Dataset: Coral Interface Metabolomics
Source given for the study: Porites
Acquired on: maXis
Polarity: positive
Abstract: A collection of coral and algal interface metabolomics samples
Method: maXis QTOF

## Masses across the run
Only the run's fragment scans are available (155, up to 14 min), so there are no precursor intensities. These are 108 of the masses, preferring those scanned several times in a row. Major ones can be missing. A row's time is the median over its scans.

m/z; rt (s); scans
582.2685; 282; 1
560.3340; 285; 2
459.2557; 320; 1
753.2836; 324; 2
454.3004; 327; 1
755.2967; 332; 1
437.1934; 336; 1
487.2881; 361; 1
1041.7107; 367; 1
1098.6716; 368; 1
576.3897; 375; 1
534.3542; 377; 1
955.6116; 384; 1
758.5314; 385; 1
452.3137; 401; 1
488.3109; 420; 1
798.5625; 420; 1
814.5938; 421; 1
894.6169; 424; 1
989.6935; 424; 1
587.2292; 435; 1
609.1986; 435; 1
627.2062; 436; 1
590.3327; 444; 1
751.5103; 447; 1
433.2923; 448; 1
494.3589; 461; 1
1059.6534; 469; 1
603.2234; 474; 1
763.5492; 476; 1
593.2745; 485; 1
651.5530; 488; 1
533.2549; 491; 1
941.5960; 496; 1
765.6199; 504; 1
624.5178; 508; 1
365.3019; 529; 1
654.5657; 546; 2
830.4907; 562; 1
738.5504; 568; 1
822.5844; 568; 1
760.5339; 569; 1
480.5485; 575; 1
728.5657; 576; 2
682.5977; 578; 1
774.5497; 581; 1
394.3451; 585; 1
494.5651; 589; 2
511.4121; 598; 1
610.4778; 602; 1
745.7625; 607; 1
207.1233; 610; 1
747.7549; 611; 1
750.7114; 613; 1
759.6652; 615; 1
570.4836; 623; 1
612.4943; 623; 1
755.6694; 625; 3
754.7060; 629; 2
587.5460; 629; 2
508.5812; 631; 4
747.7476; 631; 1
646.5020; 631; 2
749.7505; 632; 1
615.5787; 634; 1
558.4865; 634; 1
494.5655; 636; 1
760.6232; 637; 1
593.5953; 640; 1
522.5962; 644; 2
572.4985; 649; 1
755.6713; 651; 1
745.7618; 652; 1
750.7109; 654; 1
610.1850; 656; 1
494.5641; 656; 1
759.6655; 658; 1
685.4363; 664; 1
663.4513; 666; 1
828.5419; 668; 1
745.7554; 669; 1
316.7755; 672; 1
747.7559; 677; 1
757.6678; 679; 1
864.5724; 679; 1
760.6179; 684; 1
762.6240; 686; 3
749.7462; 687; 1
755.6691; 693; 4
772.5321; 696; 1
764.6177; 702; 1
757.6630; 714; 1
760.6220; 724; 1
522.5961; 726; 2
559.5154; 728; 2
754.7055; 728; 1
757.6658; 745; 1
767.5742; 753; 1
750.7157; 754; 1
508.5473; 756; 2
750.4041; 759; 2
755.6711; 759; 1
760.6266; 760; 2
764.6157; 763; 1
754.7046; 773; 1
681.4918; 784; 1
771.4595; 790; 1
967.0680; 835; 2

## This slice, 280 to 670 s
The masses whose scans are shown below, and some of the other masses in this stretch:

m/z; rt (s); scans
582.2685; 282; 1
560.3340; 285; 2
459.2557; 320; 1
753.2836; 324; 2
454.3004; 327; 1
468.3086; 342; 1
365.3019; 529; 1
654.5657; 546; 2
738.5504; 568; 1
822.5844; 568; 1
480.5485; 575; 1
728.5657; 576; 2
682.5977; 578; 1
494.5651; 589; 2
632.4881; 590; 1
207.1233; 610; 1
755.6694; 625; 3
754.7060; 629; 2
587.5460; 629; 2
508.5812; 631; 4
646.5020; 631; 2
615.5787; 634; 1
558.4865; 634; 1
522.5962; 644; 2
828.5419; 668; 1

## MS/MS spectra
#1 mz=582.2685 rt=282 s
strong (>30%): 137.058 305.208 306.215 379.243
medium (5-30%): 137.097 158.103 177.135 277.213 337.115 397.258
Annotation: Formula: undetermined. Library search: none.

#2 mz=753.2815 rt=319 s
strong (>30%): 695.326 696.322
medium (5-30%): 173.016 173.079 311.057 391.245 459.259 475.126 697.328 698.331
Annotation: Formula: undetermined. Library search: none.

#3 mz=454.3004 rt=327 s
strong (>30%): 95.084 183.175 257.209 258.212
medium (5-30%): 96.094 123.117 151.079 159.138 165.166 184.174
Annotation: Best ion formula, uncertain: C21H44NO9+. Much of the strong signal is not assigned to this ion.

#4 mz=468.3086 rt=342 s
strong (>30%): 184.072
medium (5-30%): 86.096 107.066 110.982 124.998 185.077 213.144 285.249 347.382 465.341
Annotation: Best ion formula, uncertain: C22H47NO7P+. Estimated probability 0.89. Class: Glycerophospholipids.
Peak assignments:
86.096: C5H12N+

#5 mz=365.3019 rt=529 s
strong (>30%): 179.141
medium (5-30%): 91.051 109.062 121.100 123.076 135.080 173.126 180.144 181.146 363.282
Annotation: Formula: undetermined. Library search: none.

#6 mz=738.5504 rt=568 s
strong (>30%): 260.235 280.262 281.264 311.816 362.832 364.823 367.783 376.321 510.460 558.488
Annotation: Best ion formula, uncertain: C42H76NO9+.

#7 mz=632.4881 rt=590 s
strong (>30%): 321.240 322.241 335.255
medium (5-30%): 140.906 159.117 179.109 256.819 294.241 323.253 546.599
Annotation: Fragments with one fitting formula: 159.117 C12H15+. Formula: undetermined. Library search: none.

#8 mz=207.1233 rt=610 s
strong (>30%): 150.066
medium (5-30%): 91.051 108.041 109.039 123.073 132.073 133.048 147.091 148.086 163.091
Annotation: Best ion formula, uncertain: C10H15N4O+. This spectrum alone may not be enough to confirm it. Estimated probability 0.73.
Peak assignments:
150.066: C7H8N3O+ loss of C3H7N
148.086: C8H10N3+ loss of C2H5NO
147.091: C9H11N2+ loss of CH4N2O
109.039: C5H5N2O+ loss of C5H10N2

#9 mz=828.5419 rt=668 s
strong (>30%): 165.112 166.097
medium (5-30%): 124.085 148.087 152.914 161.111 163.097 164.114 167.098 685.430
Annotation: Fragments with one fitting formula: 166.097 C8H12N3O+, 148.087 C8H10N3+. Formula: undetermined. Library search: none.

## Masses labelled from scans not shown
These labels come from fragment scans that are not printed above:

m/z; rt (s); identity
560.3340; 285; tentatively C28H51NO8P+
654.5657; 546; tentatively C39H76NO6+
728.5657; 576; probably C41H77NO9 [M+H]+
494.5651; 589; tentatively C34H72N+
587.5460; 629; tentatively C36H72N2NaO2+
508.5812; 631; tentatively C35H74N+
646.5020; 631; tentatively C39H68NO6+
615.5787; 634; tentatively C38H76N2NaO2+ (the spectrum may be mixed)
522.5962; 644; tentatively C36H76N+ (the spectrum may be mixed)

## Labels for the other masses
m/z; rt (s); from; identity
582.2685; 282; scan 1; unknown
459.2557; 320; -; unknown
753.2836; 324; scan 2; unknown
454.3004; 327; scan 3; tentatively C21H44NO9+ (the spectrum may be mixed)
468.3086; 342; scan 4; tentatively C22H47NO7P+
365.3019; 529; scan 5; unknown
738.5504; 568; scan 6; tentatively C42H76NO9+
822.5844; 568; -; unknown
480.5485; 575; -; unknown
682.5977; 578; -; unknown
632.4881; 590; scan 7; unknown
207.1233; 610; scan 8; tentatively C10H15N4O+
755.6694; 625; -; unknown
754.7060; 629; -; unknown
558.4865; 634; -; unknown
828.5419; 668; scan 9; unknown